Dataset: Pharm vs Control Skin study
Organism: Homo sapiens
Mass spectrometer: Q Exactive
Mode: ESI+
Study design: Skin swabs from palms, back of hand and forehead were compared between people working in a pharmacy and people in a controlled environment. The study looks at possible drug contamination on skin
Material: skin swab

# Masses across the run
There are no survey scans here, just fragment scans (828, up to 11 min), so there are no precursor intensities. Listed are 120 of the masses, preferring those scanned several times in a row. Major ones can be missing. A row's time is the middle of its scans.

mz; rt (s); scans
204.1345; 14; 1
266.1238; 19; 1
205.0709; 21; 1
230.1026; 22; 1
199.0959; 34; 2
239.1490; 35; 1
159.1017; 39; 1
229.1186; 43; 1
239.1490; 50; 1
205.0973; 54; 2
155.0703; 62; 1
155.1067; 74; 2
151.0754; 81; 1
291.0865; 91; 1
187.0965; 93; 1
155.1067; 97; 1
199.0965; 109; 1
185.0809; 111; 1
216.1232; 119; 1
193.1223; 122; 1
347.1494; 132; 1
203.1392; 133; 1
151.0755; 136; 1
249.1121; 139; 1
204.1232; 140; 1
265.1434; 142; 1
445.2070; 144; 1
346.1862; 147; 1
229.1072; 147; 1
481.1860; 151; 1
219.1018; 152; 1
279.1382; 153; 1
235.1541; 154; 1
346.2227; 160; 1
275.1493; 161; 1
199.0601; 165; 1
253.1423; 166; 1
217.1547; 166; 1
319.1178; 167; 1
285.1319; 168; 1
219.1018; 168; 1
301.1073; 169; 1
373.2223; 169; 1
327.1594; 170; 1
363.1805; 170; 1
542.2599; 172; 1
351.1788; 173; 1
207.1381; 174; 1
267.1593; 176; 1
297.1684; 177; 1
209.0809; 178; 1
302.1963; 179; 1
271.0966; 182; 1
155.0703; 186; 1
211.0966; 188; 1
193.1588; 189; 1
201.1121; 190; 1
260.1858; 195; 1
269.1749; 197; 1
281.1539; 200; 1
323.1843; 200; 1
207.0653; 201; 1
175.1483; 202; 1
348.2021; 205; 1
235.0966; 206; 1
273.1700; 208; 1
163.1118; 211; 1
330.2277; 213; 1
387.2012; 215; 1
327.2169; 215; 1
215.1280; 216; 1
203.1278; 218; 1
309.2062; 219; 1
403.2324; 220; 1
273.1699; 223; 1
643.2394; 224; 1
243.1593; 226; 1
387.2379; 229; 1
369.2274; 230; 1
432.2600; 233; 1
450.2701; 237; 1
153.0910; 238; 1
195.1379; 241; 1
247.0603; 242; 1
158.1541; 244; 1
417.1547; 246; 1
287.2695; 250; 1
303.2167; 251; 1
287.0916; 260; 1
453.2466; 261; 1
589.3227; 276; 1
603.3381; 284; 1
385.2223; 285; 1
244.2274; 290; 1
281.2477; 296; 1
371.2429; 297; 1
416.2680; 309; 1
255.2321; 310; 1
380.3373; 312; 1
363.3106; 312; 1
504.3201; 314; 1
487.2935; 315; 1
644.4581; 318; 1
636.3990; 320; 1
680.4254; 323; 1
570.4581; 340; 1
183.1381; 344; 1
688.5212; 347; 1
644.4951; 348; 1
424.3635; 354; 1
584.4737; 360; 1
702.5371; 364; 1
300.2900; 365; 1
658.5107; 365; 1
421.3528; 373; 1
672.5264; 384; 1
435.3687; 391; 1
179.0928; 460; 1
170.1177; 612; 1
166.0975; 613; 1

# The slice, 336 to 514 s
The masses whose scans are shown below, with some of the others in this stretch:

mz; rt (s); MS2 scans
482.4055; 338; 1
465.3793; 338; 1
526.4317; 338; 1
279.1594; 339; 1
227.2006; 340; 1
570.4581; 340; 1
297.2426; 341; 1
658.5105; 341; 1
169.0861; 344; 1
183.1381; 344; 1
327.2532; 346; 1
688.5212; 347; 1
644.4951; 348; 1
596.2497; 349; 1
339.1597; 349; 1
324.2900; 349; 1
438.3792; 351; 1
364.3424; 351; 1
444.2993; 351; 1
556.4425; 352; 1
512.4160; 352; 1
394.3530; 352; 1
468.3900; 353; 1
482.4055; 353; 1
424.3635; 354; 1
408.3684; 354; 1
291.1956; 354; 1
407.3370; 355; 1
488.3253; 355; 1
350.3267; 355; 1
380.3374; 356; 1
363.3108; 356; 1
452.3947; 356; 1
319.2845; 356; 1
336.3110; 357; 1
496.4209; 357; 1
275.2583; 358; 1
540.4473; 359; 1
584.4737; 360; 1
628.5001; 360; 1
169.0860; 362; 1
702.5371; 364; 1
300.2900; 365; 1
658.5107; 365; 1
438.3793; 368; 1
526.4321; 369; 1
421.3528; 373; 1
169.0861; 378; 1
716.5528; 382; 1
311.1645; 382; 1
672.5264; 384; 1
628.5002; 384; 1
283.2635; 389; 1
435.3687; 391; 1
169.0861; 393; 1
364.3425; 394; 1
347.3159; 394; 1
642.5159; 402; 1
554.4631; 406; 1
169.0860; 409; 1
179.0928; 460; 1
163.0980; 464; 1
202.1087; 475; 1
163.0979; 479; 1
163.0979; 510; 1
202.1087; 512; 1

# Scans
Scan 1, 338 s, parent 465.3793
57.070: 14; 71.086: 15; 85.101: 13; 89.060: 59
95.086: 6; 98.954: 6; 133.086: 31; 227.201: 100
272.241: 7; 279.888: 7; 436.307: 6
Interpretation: Ion formula C25H53O7+; adduct and structure open. Another ion of the same compound would help confirm this. Estimated probability 0.91.
Peaks: 227.201 = C14H27O2+; 95.086 = C7H11+; 85.101 = C6H13+; 71.086 = C5H11+; 57.070 = C4H9+

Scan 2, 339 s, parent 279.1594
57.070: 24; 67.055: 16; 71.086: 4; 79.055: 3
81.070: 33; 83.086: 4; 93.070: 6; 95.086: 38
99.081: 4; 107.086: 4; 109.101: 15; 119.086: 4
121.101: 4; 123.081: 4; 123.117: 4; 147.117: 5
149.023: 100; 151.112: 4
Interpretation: [M+H]+ of C16H22O4. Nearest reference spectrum Dibutyl phthalate, CCCCOC(=O)c1ccccc1C(=O)OCCCC; the fit is partial, so an isomer is as likely.
Peaks: 151.112 = C10H15O+; 149.023 = C8H5O3+; 123.117 = C9H15+; 121.101 = C9H13+; 119.086 = C9H11+; 109.101 = C8H13+; 95.086 = C7H11+; 93.070 = C7H9+; 81.070 = C6H9+; 67.055 = C5H7+

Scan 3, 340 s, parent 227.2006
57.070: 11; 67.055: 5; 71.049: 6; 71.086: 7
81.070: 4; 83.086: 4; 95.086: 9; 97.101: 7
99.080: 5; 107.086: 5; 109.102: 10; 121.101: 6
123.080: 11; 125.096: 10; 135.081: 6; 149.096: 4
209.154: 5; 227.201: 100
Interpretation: Ion formula C14H27O2+; adduct and structure open. Estimated probability 1.00.
Peaks: 227.201 = C14H27O2+ (precursor); 125.096 = C8H13O+; 121.101 = C9H13+; 109.102 = C8H13+; 107.086 = C8H11+; 99.080 = C6H11O+; 97.101 = C7H13+; 95.086 = C7H11+; 83.086 = C6H11+; 81.070 = C6H9+; 71.086 = C5H11+; 71.049 = C4H7O+; 67.055 = C5H7+; 57.070 = C4H9+

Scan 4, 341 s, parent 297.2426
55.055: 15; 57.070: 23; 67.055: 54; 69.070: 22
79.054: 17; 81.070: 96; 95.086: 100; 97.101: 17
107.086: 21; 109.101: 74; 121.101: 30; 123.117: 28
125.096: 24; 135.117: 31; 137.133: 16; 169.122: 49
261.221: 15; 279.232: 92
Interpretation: Ion formula C18H33O3+; adduct and structure open. Estimated probability 1.00.
Peaks: 279.232 = C18H31O2+ (H2O lost); 261.221 = C18H29O+ (2 H2O lost); 169.122 = C10H17O2+; 137.133 = C10H17+; 135.117 = C10H15+; 125.096 = C8H13O+; 123.117 = C9H15+; 121.101 = C9H13+; 109.101 = C8H13+; 107.086 = C8H11+; 97.101 = C7H13+; 95.086 = C7H11+; 81.070 = C6H9+; 79.054 = C6H7+; 69.070 = C5H9+; 67.055 = C5H7+; 57.070 = C4H9+; 55.055 = C4H7+

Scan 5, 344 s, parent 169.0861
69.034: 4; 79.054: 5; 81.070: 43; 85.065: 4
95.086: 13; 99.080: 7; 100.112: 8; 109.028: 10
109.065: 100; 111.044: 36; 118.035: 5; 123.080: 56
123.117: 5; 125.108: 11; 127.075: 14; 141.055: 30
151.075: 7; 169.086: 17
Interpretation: Ion C9H13O3+, likely [M+H]+ of C9H12O3; structure open. Estimated probability 0.79.
Ranked candidates for C9H12O3 [M+H]+: 3-methyl-2-(3-oxobutyl)-2H-furan-5-one, CC(=O)CCC1OC(=O)C=C1C 24%; CC(=O)CCC1=C(C)COC1=O (in silico) 8%; 3,5-dimethyl-5-(2-oxopropyl)furan-2-one, CC(=O)CC1(C)C=C(C)C(=O)O1 5%; 2-(3-oxobutyl)cyclopentane-1,3-dione, CC(=O)CCC1C(=O)CCC1=O 3%; none of these 60%
Peaks: 169.086 = C9H13O3+ (precursor); 151.075 = C9H11O2+ (H2O lost); 141.055 = C7H9O3+ (C2H4 lost); 127.075 = C7H11O2+ (C2H2O lost); 111.044 = C6H7O2+ (C3H6O lost); 109.065 = C7H9O+ (C2H4O2 lost); 109.028 = C6H5O2+ (C3H8O lost); 99.080 = C6H11O+ (C3H2O2 lost); 95.086 = C7H11+ (C2H2O3 lost); 85.065 = C5H9O+ (C4H4O2 lost); 81.070 = C6H9+ (C3H4O3 lost); 79.054 = C6H7+ (C3H6O3 lost); 69.034 = C4H5O+

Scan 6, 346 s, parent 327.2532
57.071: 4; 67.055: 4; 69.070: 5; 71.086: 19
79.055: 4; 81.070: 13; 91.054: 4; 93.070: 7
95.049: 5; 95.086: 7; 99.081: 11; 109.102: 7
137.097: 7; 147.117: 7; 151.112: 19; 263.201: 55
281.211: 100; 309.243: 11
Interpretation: Ion C19H35O4+, likely [M+H]+ of C19H34O4; structure open. Estimated probability 0.96. Likely class: Fatty Acyls.
Peaks: 309.243 = C19H33O3+ (H2O lost); 281.211 = C17H29O3+ (C2H6O lost); 263.201 = C17H27O2+; 151.112 = C10H15O+; 147.117 = C11H15+; 137.097 = C9H13O+; 109.102 = C8H13+; 99.081 = C6H11O+; 95.086 = C7H11+; 95.049 = C6H7O+; 93.070 = C7H9+; 91.054 = C7H7+; 81.070 = C6H9+; 71.086 = C5H11+; 69.070 = C5H9+; 67.055 = C5H7+; 57.071 = C4H9+

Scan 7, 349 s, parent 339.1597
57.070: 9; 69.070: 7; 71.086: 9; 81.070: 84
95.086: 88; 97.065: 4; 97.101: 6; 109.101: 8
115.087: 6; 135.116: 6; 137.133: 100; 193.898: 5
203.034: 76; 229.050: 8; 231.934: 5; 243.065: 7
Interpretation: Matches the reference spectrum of 8-geranyloxypsoralen. Formula C21H22O4, ion [M+H]+, structure CC(C)=CCCC(C)=CCOc1c2occc2cc2ccc(=O)oc12.
Peaks: 243.065 = C14H11O4+ (C7H12 lost); 229.050 = C13H9O4+; 203.034 = C11H7O4+; 137.133 = C10H17+; 109.101 = C8H13+; 95.086 = C7H11+; 81.070 = C6H9+; 57.070 = C4H9+

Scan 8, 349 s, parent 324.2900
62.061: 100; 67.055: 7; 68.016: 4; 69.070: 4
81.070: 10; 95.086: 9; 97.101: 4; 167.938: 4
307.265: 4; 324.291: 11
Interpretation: [M+H]+ of NAE 18:2, C20H37NO2. Estimated probability 0.96.
Peaks: 324.291 = C20H38NO2+ (precursor); 97.101 = C7H13+; 95.086 = C7H11+; 81.070 = C6H9+; 69.070 = C5H9+; 67.055 = C5H7+; 62.061 = C2H8NO+

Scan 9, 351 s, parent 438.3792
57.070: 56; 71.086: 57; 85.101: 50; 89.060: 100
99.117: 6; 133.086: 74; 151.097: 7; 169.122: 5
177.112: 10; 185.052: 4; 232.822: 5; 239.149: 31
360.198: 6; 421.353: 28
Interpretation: Ion C23H52NO6+, likely [M+NH4]+ of C23H48O6; structure open. Estimated probability 0.98. Likely class: Organooxygen compounds.
Peaks: 421.353 = C23H49O6+ (NH3 lost); 239.149 = C10H23O6+; 169.122 = C10H17O2+; 151.097 = C6H15O4+; 99.117 = C7H15+; 85.101 = C6H13+; 71.086 = C5H11+; 57.070 = C4H9+

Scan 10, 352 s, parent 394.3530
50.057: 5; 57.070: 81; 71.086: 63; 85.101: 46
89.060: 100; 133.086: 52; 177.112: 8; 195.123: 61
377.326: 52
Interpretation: Ion C21H48NO5+, likely [M+NH4]+ of C21H44O5; structure open. Estimated probability 0.98. Likely class: Organooxygen compounds.
Peaks: 377.326 = C21H45O5+ (NH3 lost); 195.123 = C8H19O5+; 85.101 = C6H13+; 71.086 = C5H11+; 57.070 = C4H9+

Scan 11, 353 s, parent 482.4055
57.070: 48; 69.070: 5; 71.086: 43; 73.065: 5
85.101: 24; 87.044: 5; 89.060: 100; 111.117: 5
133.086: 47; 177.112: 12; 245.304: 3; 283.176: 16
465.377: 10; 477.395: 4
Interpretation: Ion C25H56NO7+, likely [M+NH4]+ of C25H52O7; structure open. Estimated probability 0.99.
Peaks: 111.117 = C8H15+; 87.044 = C4H7O2+; 85.101 = C6H13+; 73.065 = C4H9O+; 71.086 = C5H11+; 69.070 = C5H9+; 57.070 = C4H9+

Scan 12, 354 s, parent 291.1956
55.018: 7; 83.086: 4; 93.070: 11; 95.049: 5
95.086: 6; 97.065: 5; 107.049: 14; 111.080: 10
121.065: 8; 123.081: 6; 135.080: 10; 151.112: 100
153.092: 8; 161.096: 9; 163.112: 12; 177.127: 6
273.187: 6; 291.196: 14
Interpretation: Ion formula C18H27O3+; adduct and structure open. Estimated probability 1.00.
Peaks: 291.196 = C18H27O3+ (precursor); 177.127 = C12H17O+; 163.112 = C11H15O+; 161.096 = C11H13O+; 153.092 = C9H13O2+; 151.112 = C10H15O+; 135.080 = C9H11O+; 121.065 = C8H9O+; 111.080 = C7H11O+; 107.049 = C7H7O+; 97.065 = C6H9O+; 95.086 = C7H11+; 95.049 = C6H7O+; 93.070 = C7H9+; 83.086 = C6H11+; 55.018 = C3H3O+

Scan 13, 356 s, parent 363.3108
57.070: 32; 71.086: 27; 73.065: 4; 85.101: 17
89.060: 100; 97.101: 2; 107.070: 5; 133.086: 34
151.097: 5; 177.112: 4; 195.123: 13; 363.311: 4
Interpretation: Level 2: 3,6,9,12-Tetraoxatetracosan-1-ol | C20H42O5 | [M+H]+ | CCCCCCCCCCCCOCCOCCOCCOCCO The spectrum does not place double bonds or branches.
Peaks: 363.311 = C20H43O5+ (precursor); 195.123 = C8H19O5+; 151.097 = C6H15O4+; 107.070 = C4H11O3+; 97.101 = C7H13+; 85.101 = C6H13+; 73.065 = C4H9O+; 71.086 = C5H11+; 57.070 = C4H9+

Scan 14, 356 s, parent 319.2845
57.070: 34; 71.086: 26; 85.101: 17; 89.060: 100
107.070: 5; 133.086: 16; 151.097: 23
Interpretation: [M+H]+ of Triethylene Glycol Monododecyl Ether (C18H38O4); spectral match. CCCCCCCCCCCCOCCOCCOCCO Chain, branch and double-bond positions are not determined.
Peaks: 151.097 = C6H15O4+; 107.070 = C4H11O3+; 85.101 = C6H13+; 71.086 = C5H11+; 57.070 = C4H9+

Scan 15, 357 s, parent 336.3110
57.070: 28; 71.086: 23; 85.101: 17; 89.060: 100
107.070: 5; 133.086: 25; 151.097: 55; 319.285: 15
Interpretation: Elutes with scan 14, and together they fit one molecule, C18H38O4, as [M+H]+ there and [M+NH4]+ here. [M+NH4]+ of C18H38O4: Triethylene Glycol Monododecyl Ether, CCCCCCCCCCCCOCCOCCOCCO, or an isomer much like it. Estimated probability 0.93. Likely class: Organooxygen compounds.
Ranked candidates for C18H38O4 [M+NH4]+: Triethylene Glycol Monododecyl Ether, CCCCCCCCCCCCOCCOCCOCCO 39%; 2-[2-[2-(10-methylundecoxy)ethoxy]ethoxy]ethanol, CC(C)CCCCCCCCCOCCOCCOCCO 6%; 2-[2-[2-(3-methylundecoxy)ethoxy]ethoxy]ethanol, CCCCCCCCC(C)CCOCCOCCOCCO 5%; 2-[2-[2-(9-methylundecoxy)ethoxy]ethoxy]ethanol, CCC(C)CCCCCCCCOCCOCCOCCO 4%; 2-[2-[2-(5-methylundecoxy)ethoxy]ethoxy]ethanol, CCCCCCC(C)CCCCOCCOCCOCCO 3%; none of these 43%
Peaks: 319.285 = C18H39O4+ (NH3 lost); 151.097 = C6H15O4+; 107.070 = C4H11O3+; 85.101 = C6H13+; 71.086 = C5H11+; 57.070 = C4H9+

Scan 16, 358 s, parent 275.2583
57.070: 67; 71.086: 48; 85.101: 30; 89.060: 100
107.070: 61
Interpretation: Ion C16H35O3+, likely [M+H]+ of C16H34O3; structure open. Estimated probability 0.99. Likely class: Organooxygen compounds.
Ranked candidates for C16H34O3 [M+H]+: 2-(2-dodecoxyethoxy)ethanol, CCCCCCCCCCCCOCCOCCO 52%; none of these 48%
Peaks: 107.070 = C4H11O3+; 85.101 = C6H13+; 71.086 = C5H11+; 57.070 = C4H9+

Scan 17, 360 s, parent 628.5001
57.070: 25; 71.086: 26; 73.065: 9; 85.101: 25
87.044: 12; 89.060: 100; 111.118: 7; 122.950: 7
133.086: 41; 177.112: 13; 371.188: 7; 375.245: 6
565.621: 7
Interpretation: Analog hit: Polidocanol | CCCCCCCCCCCCOCCOCCOCCOCCOCCOCCOCCOCCOCCO | [M+NH4]+ | delta +28.0313 | +C2H4. (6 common, 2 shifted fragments) That gives C32H66O10 ([M+NH4]+). Treat the relationship as a lead only.
Peaks: 177.112 = C8H17O4+; 133.086 = C6H13O3+; 111.118 = C8H15+; 89.060 = C4H9O2+; 87.044 = C4H7O2+; 85.101 = C6H13+; 73.065 = C4H9O+; 71.086 = C5H11+; 57.070 = C4H9+

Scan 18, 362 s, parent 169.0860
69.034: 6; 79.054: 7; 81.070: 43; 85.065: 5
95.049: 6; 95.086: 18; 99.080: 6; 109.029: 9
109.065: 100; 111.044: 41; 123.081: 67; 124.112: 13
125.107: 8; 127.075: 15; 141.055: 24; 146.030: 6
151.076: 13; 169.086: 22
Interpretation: Ion C9H13O3+, likely [M+H]+ of C9H12O3; structure open. Estimated probability 0.80.
Ranked candidates for C9H12O3 [M+H]+: 3-methyl-2-(3-oxobutyl)-2H-furan-5-one, CC(=O)CCC1OC(=O)C=C1C 24%; CC(=O)CCC1=C(C)COC1=O (in silico) 8%; 3,5-dimethyl-5-(2-oxopropyl)furan-2-one, CC(=O)CC1(C)C=C(C)C(=O)O1 5%; 2-(3-oxobutyl)cyclopentane-1,3-dione, CC(=O)CCC1C(=O)CCC1=O 3%; none of these 60%
Peaks: 169.086 = C9H13O3+ (precursor); 151.076 = C9H11O2+ (H2O lost); 141.055 = C7H9O3+ (C2H4 lost); 127.075 = C7H11O2+ (C2H2O lost); 111.044 = C6H7O2+ (C3H6O lost); 109.065 = C7H9O+ (C2H4O2 lost); 109.029 = C6H5O2+ (C3H8O lost); 99.080 = C6H11O+ (C3H2O2 lost); 95.086 = C7H11+ (C2H2O3 lost); 95.049 = C6H7O+ (C3H6O2 lost); 85.065 = C5H9O+ (C4H4O2 lost); 81.070 = C6H9+ (C3H4O3 lost); 79.054 = C6H7+ (C3H6O3 lost); 69.034 = C4H5O+

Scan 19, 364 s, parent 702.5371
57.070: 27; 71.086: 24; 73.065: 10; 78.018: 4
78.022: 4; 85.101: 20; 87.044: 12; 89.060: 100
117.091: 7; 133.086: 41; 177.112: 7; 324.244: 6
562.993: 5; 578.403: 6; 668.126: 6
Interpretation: Ion C35H76NO12+, likely [M+NH4]+ of C35H72O12; structure open. Estimated probability 0.94. Likely class: Organooxygen compounds.
Peaks: 177.112 = C8H17O4+; 133.086 = C6H13O3+; 117.091 = C6H13O2+; 89.060 = C4H9O2+; 87.044 = C4H7O2+; 85.101 = C6H13+; 73.065 = C4H9O+; 71.086 = C5H11+; 57.070 = C4H9+

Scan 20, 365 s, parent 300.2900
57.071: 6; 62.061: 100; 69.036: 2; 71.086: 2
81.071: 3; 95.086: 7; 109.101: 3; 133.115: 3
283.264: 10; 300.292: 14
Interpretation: [M+H]+, C18H37NO2, C(C)CCCCCCCCCCCCCC(=O)NCCO, Palmitoylethanolamide [level 2] Branching and double-bond position are not determined by this spectrum.
Peaks: 300.292 = C18H38NO2+ (precursor); 283.264 = C18H35O2+ (NH3 lost); 109.101 = C8H13+; 95.086 = C7H11+; 81.071 = C6H9+; 71.086 = C5H11+; 62.061 = C2H8NO+; 57.071 = C4H9+

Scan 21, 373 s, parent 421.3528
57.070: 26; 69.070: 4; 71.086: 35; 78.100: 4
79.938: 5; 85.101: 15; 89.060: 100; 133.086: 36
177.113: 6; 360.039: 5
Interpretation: Ion C23H49O6+, likely [M+H]+ of C23H48O6; structure open. Estimated probability 0.96. Likely class: Organooxygen compounds.
Ranked candidates for C23H48O6 [M+H]+: 2-[2-[2-[2-(2-tridecoxyethoxy)ethoxy]ethoxy]ethoxy]ethanol, CCCCCCCCCCCCCOCCOCCOCCOCCOCCO 48%; none of these 52%
Peaks: 85.101 = C6H13+; 71.086 = C5H11+; 69.070 = C5H9+; 57.070 = C4H9+

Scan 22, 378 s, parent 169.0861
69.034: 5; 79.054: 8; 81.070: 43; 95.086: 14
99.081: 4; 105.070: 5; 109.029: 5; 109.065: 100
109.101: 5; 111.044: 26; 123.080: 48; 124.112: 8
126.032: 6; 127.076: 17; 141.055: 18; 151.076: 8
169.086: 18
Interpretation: Ion C9H13O3+, likely [M+H]+ of C9H12O3; structure open. Estimated probability 0.80.
Ranked candidates for C9H12O3 [M+H]+: 3-methyl-2-(3-oxobutyl)-2H-furan-5-one, CC(=O)CCC1OC(=O)C=C1C 24%; CC(=O)CCC1=C(C)COC1=O (in silico) 8%; 3,5-dimethyl-5-(2-oxopropyl)furan-2-one, CC(=O)CC1(C)C=C(C)C(=O)O1 5%; 2-(3-oxobutyl)cyclopentane-1,3-dione, CC(=O)CCC1C(=O)CCC1=O 3%; none of these 60%
Peaks: 169.086 = C9H13O3+ (precursor); 151.076 = C9H11O2+ (H2O lost); 141.055 = C7H9O3+ (C2H4 lost); 127.076 = C7H11O2+ (C2H2O lost); 111.044 = C6H7O2+ (C3H6O lost); 109.065 = C7H9O+ (C2H4O2 lost); 109.029 = C6H5O2+ (C3H8O lost); 105.070 = C8H9+ (CH2O2 + H2O lost); 99.081 = C6H11O+ (C3H2O2 lost); 95.086 = C7H11+ (C2H2O3 lost); 81.070 = C6H9+ (C3H4O3 lost); 79.054 = C6H7+ (C3H6O3 lost); 69.034 = C4H5O+

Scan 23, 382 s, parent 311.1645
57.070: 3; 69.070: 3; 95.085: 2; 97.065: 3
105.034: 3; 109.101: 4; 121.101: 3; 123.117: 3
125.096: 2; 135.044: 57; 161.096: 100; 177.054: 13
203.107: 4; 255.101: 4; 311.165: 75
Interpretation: C20H22O3, seen as [M+H]+. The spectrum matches Avobenzone, c1(OC)ccc(C(=O)CC(=O)c2ccc(C(C)(C)C)cc2)cc1 (MSI level 2). Belongs to Phenylpropanoids and polyketides > Linear 1,3-diarylpropanoids.
Peaks: 311.165 = C20H23O3+ (precursor); 255.101 = C16H15O3+ (C4H8 lost); 203.107 = C13H15O2+; 177.054 = C10H9O3+; 161.096 = C11H13O+; 135.044 = C8H7O2+ methylenedioxybenzyl or methoxybenzoyl; 123.117 = C9H15+; 121.101 = C9H13+; 109.101 = C8H13+; 105.034 = C7H5O+ benzoyl; 95.085 = C7H11+

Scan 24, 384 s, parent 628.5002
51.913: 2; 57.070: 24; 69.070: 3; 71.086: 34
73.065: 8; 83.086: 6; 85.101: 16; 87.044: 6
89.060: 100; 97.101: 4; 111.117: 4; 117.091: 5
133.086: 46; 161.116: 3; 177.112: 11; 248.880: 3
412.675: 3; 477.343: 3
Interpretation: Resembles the [M+NH4]+ spectrum of Polidocanol (CCCCCCCCCCCCOCCOCCOCCOCCOCCOCCOCCOCCOCCO, m/z 600.4681); the precursor differs by +C2H4. (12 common, 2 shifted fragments) Formula C32H66O10, [M+NH4]+. Probably C2H4 more (chain two carbons longer, or two methyls); the site is not known. The scaffold is a hypothesis.
Peaks: 177.112 = C8H17O4+; 133.086 = C6H13O3+; 117.091 = C6H13O2+; 111.117 = C8H15+; 97.101 = C7H13+; 89.060 = C4H9O2+; 87.044 = C4H7O2+; 85.101 = C6H13+; 83.086 = C6H11+; 73.065 = C4H9O+; 71.086 = C5H11+; 69.070 = C5H9+; 57.070 = C4H9+

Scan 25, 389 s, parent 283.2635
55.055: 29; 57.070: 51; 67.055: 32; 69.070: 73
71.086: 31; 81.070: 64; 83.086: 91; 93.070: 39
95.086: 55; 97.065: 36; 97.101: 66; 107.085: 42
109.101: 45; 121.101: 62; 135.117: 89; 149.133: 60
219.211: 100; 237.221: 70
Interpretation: C18H34O2, [M+H]+: FA 18:1 or an isomer (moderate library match). Belongs to fatty acid.
Peaks: 219.211 = C16H27+; 149.133 = C11H17+; 135.117 = C10H15+; 121.101 = C9H13+; 109.101 = C8H13+; 107.085 = C8H11+; 97.101 = C7H13+; 97.065 = C6H9O+; 95.086 = C7H11+; 93.070 = C7H9+; 83.086 = C6H11+; 81.070 = C6H9+; 71.086 = C5H11+; 69.070 = C5H9+; 67.055 = C5H7+; 57.070 = C4H9+; 55.055 = C4H7+

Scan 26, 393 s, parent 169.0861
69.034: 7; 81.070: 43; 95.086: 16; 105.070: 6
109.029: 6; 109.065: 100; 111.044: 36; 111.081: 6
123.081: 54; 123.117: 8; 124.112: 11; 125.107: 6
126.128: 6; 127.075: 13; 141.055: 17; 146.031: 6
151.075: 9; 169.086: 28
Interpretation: Ion C9H13O3+, likely [M+H]+ of C9H12O3; structure open. Estimated probability 0.79.
Ranked candidates for C9H12O3 [M+H]+: 3-methyl-2-(3-oxobutyl)-2H-furan-5-one, CC(=O)CCC1OC(=O)C=C1C 24%; CC(=O)CCC1=C(C)COC1=O (in silico) 8%; 3,5-dimethyl-5-(2-oxopropyl)furan-2-one, CC(=O)CC1(C)C=C(C)C(=O)O1 5%; 2-(3-oxobutyl)cyclopentane-1,3-dione, CC(=O)CCC1C(=O)CCC1=O 3%; none of these 60%
Peaks: 169.086 = C9H13O3+ (precursor); 151.075 = C9H11O2+ (H2O lost); 141.055 = C7H9O3+ (C2H4 lost); 127.075 = C7H11O2+ (C2H2O lost); 111.081 = C7H11O+ (C2H2O2 lost); 111.044 = C6H7O2+ (C3H6O lost); 109.065 = C7H9O+ (C2H4O2 lost); 109.029 = C6H5O2+ (C3H8O lost); 105.070 = C8H9+ (CH2O2 + H2O lost); 95.086 = C7H11+ (C2H2O3 lost); 81.070 = C6H9+ (C3H4O3 lost); 69.034 = C4H5O+

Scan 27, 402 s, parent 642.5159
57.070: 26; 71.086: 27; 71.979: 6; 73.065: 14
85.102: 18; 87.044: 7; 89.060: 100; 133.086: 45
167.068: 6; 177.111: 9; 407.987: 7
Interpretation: Ion C33H72NO10+, likely [M+NH4]+ of C33H68O10; structure open. Estimated probability 0.95. Likely class: Organooxygen compounds.
Peaks: 177.111 = C8H17O4+; 133.086 = C6H13O3+; 89.060 = C4H9O2+; 87.044 = C4H7O2+; 85.102 = C6H13+; 73.065 = C4H9O+; 71.086 = C5H11+; 57.070 = C4H9+

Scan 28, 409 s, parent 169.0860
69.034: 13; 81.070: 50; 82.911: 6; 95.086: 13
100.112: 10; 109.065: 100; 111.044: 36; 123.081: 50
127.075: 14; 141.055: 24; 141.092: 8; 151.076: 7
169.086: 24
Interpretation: Ion C9H13O3+, likely [M+H]+ of C9H12O3; structure open. Estimated probability 0.78.
Ranked candidates for C9H12O3 [M+H]+: 3-methyl-2-(3-oxobutyl)-2H-furan-5-one, CC(=O)CCC1OC(=O)C=C1C 24%; CC(=O)CCC1=C(C)COC1=O (in silico) 8%; 3,5-dimethyl-5-(2-oxopropyl)furan-2-one, CC(=O)CC1(C)C=C(C)C(=O)O1 5%; 2-(3-oxobutyl)cyclopentane-1,3-dione, CC(=O)CCC1C(=O)CCC1=O 3%; none of these 60%
Peaks: 169.086 = C9H13O3+ (precursor); 151.076 = C9H11O2+ (H2O lost); 141.092 = C8H13O2+ (CO lost); 141.055 = C7H9O3+ (C2H4 lost); 127.075 = C7H11O2+ (C2H2O lost); 111.044 = C6H7O2+ (C3H6O lost); 109.065 = C7H9O+ (C2H4O2 lost); 95.086 = C7H11+ (C2H2O3 lost); 81.070 = C6H9+ (C3H4O3 lost); 69.034 = C4H5O+

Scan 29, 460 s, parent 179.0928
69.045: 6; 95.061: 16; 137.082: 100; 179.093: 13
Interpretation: Ion C8H11N4O+, likely [M+H]+ of C8H10N4O; structure open. Estimated probability 0.90.
Peaks: 179.093 = C8H11N4O+ (precursor); 137.082 = C6H9N4+ (C2H2O lost); 95.061 = C5H7N2+ (C3H4N2O lost); 69.045 = C3H5N2+

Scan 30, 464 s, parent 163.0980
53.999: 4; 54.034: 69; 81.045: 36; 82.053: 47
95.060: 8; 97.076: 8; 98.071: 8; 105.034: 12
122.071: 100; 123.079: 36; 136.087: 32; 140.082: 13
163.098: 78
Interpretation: Ion formula C8H11N4+; adduct and structure open. Estimated probability 1.00.
Peaks: 163.098 = C8H11N4+ (precursor); 136.087 = C7H10N3+ (HCN lost); 122.071 = C6H8N3+ (C2H3N lost); 98.071 = C4H8N3+ (C4H3N lost); 97.076 = C5H9N2+ (C3H2N2 lost); 95.060 = C5H7N2+ (C3H4N2 lost); 81.045 = C4H5N2+ (C4H6N2 lost); 54.034 = C3H4N+

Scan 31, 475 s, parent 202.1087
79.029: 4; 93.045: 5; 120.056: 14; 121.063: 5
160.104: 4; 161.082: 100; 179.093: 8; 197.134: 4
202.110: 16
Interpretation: Ion formula C10H12N5+; adduct and structure open. Estimated probability 1.00.
Peaks: 202.110 = C10H12N5+ (precursor); 161.082 = C8H9N4+ (C2H3N lost); 120.056 = C6H6N3+ (C4H6N2 lost); 93.045 = C5H5N2+; 79.029 = C4H3N2+

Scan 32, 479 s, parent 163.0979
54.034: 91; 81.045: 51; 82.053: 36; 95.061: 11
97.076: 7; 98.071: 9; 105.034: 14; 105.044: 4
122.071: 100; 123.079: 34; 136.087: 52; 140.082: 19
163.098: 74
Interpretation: Ion formula C8H11N4+; adduct and structure open. Estimated probability 1.00.
Peaks: 163.098 = C8H11N4+ (precursor); 136.087 = C7H10N3+ (HCN lost); 122.071 = C6H8N3+ (C2H3N lost); 98.071 = C4H8N3+ (C4H3N lost); 97.076 = C5H9N2+ (C3H2N2 lost); 95.061 = C5H7N2+ (C3H4N2 lost); 81.045 = C4H5N2+ (C4H6N2 lost); 54.034 = C3H4N+

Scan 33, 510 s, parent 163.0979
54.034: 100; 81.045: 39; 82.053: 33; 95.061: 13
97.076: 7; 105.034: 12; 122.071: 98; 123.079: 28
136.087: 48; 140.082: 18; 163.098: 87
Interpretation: Ion formula C8H11N4+; adduct and structure open. Estimated probability 1.00.
Peaks: 163.098 = C8H11N4+ (precursor); 136.087 = C7H10N3+ (HCN lost); 122.071 = C6H8N3+ (C2H3N lost); 97.076 = C5H9N2+ (C3H2N2 lost); 95.061 = C5H7N2+ (C3H4N2 lost); 81.045 = C4H5N2+ (C4H6N2 lost); 54.034 = C3H4N+

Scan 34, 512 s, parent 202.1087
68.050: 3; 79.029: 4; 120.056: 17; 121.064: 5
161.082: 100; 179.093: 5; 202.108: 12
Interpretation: Ion formula C10H12N5+; adduct and structure open. Estimated probability 1.00.
Peaks: 202.108 = C10H12N5+ (precursor); 161.082 = C8H9N4+ (C2H3N lost); 120.056 = C6H6N3+ (C4H6N2 lost); 79.029 = C4H3N2+

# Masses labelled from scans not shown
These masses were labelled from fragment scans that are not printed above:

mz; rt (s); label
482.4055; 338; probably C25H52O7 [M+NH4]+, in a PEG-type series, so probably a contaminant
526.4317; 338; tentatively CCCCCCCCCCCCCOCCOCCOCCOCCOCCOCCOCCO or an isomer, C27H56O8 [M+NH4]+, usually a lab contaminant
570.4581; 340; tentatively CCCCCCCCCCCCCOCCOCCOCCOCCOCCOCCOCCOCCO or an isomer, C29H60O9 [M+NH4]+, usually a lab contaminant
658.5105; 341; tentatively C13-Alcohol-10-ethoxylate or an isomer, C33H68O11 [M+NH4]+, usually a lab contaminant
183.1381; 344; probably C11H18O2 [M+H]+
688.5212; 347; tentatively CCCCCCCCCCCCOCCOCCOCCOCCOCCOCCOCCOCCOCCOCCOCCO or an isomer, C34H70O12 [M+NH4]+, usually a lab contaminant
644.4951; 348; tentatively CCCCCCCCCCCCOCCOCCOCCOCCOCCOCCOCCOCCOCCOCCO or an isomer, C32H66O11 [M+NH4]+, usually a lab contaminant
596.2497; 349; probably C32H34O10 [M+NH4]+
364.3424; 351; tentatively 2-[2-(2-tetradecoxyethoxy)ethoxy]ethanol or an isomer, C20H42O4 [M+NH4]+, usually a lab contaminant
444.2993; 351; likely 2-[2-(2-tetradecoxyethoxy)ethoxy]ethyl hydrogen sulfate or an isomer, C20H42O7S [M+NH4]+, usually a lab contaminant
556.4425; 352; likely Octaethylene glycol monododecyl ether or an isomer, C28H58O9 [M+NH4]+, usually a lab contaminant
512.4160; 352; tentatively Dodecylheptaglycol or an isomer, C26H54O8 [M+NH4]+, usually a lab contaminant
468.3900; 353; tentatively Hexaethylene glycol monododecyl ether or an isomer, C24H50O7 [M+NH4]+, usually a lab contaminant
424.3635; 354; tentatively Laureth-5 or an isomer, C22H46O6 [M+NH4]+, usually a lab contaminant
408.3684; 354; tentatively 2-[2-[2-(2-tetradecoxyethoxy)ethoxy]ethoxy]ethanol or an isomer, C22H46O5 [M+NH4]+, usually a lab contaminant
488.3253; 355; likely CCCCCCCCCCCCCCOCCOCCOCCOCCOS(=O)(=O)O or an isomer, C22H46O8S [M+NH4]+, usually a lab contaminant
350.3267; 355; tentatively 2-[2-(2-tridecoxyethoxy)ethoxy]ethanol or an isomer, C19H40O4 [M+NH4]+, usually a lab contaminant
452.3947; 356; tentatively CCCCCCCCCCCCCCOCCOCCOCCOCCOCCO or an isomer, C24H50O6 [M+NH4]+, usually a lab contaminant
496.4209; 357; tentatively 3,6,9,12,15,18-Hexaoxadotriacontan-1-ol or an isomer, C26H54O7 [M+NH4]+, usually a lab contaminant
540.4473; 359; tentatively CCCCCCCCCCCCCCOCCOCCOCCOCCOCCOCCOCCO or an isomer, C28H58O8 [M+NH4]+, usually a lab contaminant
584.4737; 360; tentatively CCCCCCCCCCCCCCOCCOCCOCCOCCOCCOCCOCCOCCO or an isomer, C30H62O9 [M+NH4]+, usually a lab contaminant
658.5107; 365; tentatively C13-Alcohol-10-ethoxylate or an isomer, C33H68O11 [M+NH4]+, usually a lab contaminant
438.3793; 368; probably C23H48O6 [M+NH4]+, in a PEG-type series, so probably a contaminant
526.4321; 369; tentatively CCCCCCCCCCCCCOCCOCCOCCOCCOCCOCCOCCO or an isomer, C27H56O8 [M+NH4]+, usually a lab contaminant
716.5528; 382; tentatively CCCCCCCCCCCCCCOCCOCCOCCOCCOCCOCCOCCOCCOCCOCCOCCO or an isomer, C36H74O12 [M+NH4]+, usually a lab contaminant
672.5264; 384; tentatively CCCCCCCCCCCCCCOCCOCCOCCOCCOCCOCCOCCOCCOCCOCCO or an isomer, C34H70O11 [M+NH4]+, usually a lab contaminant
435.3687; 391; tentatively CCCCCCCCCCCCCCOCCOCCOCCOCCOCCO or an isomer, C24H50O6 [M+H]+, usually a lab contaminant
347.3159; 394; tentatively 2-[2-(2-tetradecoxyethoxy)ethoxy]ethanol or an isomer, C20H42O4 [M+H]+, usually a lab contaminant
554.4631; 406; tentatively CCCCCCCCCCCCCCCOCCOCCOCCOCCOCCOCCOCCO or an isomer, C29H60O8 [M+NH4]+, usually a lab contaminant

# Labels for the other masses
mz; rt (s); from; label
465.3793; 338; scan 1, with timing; probably [M+H]+ of the molecule that gives 482.4055 (C25H52O7), in a PEG-type series, so probably a contaminant
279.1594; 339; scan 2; tentatively Dibutyl phthalate or an isomer, C16H22O4 [M+H]+, usually a lab contaminant
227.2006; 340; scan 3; C14H27O2+
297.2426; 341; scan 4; C18H33O3+
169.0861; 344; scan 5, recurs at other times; probably C9H12O3 [M+H]+ (perhaps background, or a peak's tail)
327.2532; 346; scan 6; probably C19H34O4 [M+H]+
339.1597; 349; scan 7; putatively 8-geranyloxypsoralen, C21H22O4 [M+H]+
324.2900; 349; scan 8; NAE 18:2, C20H37NO2 [M+H]+
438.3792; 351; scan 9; probably C23H48O6 [M+NH4]+, in a PEG-type series, so probably a contaminant
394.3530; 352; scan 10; probably C21H44O5 [M+NH4]+, in a PEG-type series, so probably a contaminant
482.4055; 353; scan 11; probably C25H52O7 [M+NH4]+, in a PEG-type series, so probably a contaminant
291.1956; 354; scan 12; C18H27O3+
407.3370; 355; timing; probably [M+H]+ of the molecule that gives 424.3635 (tentatively Laureth-5 or an isomer), usually a lab contaminant
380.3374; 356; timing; probably [M+NH4]+ of the molecule that gives 363.3108 (putatively 3,6,9,12-Tetraoxatetracosan-1-ol or an isomer), usually a lab contaminant
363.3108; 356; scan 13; putatively 3,6,9,12-Tetraoxatetracosan-1-ol or an isomer, C20H42O5 [M+H]+, usually a lab contaminant
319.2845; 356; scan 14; putatively Triethylene Glycol Monododecyl Ether or an isomer, C18H38O4 [M+H]+, usually a lab contaminant
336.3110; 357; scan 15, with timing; probably [M+NH4]+ of the molecule that gives 319.2845 (putatively Triethylene Glycol Monododecyl Ether or an isomer), usually a lab contaminant
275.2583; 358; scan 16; probably C16H34O3 [M+H]+
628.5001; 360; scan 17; probably C32H66O10 [M+NH4]+, in a PEG-type series, so probably a contaminant
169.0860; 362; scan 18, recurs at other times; probably C9H12O3 [M+H]+ (perhaps background, or a peak's tail)
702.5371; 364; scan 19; probably C35H72O12 [M+NH4]+
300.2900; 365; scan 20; putatively Palmitoylethanolamide or an isomer, C18H37NO2 [M+H]+
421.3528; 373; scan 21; probably C23H48O6 [M+H]+
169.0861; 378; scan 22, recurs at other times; probably C9H12O3 [M+H]+ (perhaps background, or a peak's tail)
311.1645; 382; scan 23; putatively Avobenzone, C20H22O3 [M+H]+
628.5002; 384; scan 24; probably C32H66O10 [M+NH4]+
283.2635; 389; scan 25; tentatively FA 18:1 or an isomer, C18H34O2 [M+H]+
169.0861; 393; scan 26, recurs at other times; probably C9H12O3 [M+H]+ (perhaps background, or a peak's tail)
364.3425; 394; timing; probably [M+NH4]+ of the molecule that gives 347.3159 (tentatively 2-[2-(2-tetradecoxyethoxy)ethoxy]ethanol or an isomer), usually a lab contaminant
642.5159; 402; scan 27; probably C33H68O10 [M+NH4]+
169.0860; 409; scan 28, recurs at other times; probably C9H12O3 [M+H]+ (perhaps background, or a peak's tail)
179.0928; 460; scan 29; probably C8H10N4O [M+H]+
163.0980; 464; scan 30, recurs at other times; C8H11N4+ (perhaps background, or a peak's tail)
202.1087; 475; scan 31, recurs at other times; C10H12N5+ (perhaps background, or a peak's tail)
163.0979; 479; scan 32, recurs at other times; C8H11N4+ (perhaps background, or a peak's tail)
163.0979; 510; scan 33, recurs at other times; C8H11N4+ (perhaps background, or a peak's tail)
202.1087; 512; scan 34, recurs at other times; C10H12N5+ (perhaps background, or a peak's tail)

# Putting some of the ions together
- At 338 s, 2 masses probably come from one molecule, C25H52O7, in a PEG-type series, so probably a contaminant: 482.4055 [M+NH4]+ and 465.3793 [M+H]+.
- At 354 s, 2 masses probably come from one molecule, tentatively Laureth-5 or an isomer (C22H46O6), usually a lab contaminant: 424.3635 [M+NH4]+ and 407.3370 [M+H]+.
- At 356 s, 2 masses probably come from one molecule, putatively 3,6,9,12-Tetraoxatetracosan-1-ol or an isomer (C20H42O5), usually a lab contaminant: 363.3108 [M+H]+ and 380.3374 [M+NH4]+.
- At 356 s, 2 masses probably come from one molecule, putatively Triethylene Glycol Monododecyl Ether or an isomer (C18H38O4), usually a lab contaminant: 319.2845 [M+H]+ and 336.3110 [M+NH4]+.
- At 394 s, 2 masses probably come from one molecule, tentatively 2-[2-(2-tetradecoxyethoxy)ethoxy]ethanol or an isomer (C20H42O4), usually a lab contaminant: 347.3159 [M+H]+ and 364.3425 [M+NH4]+.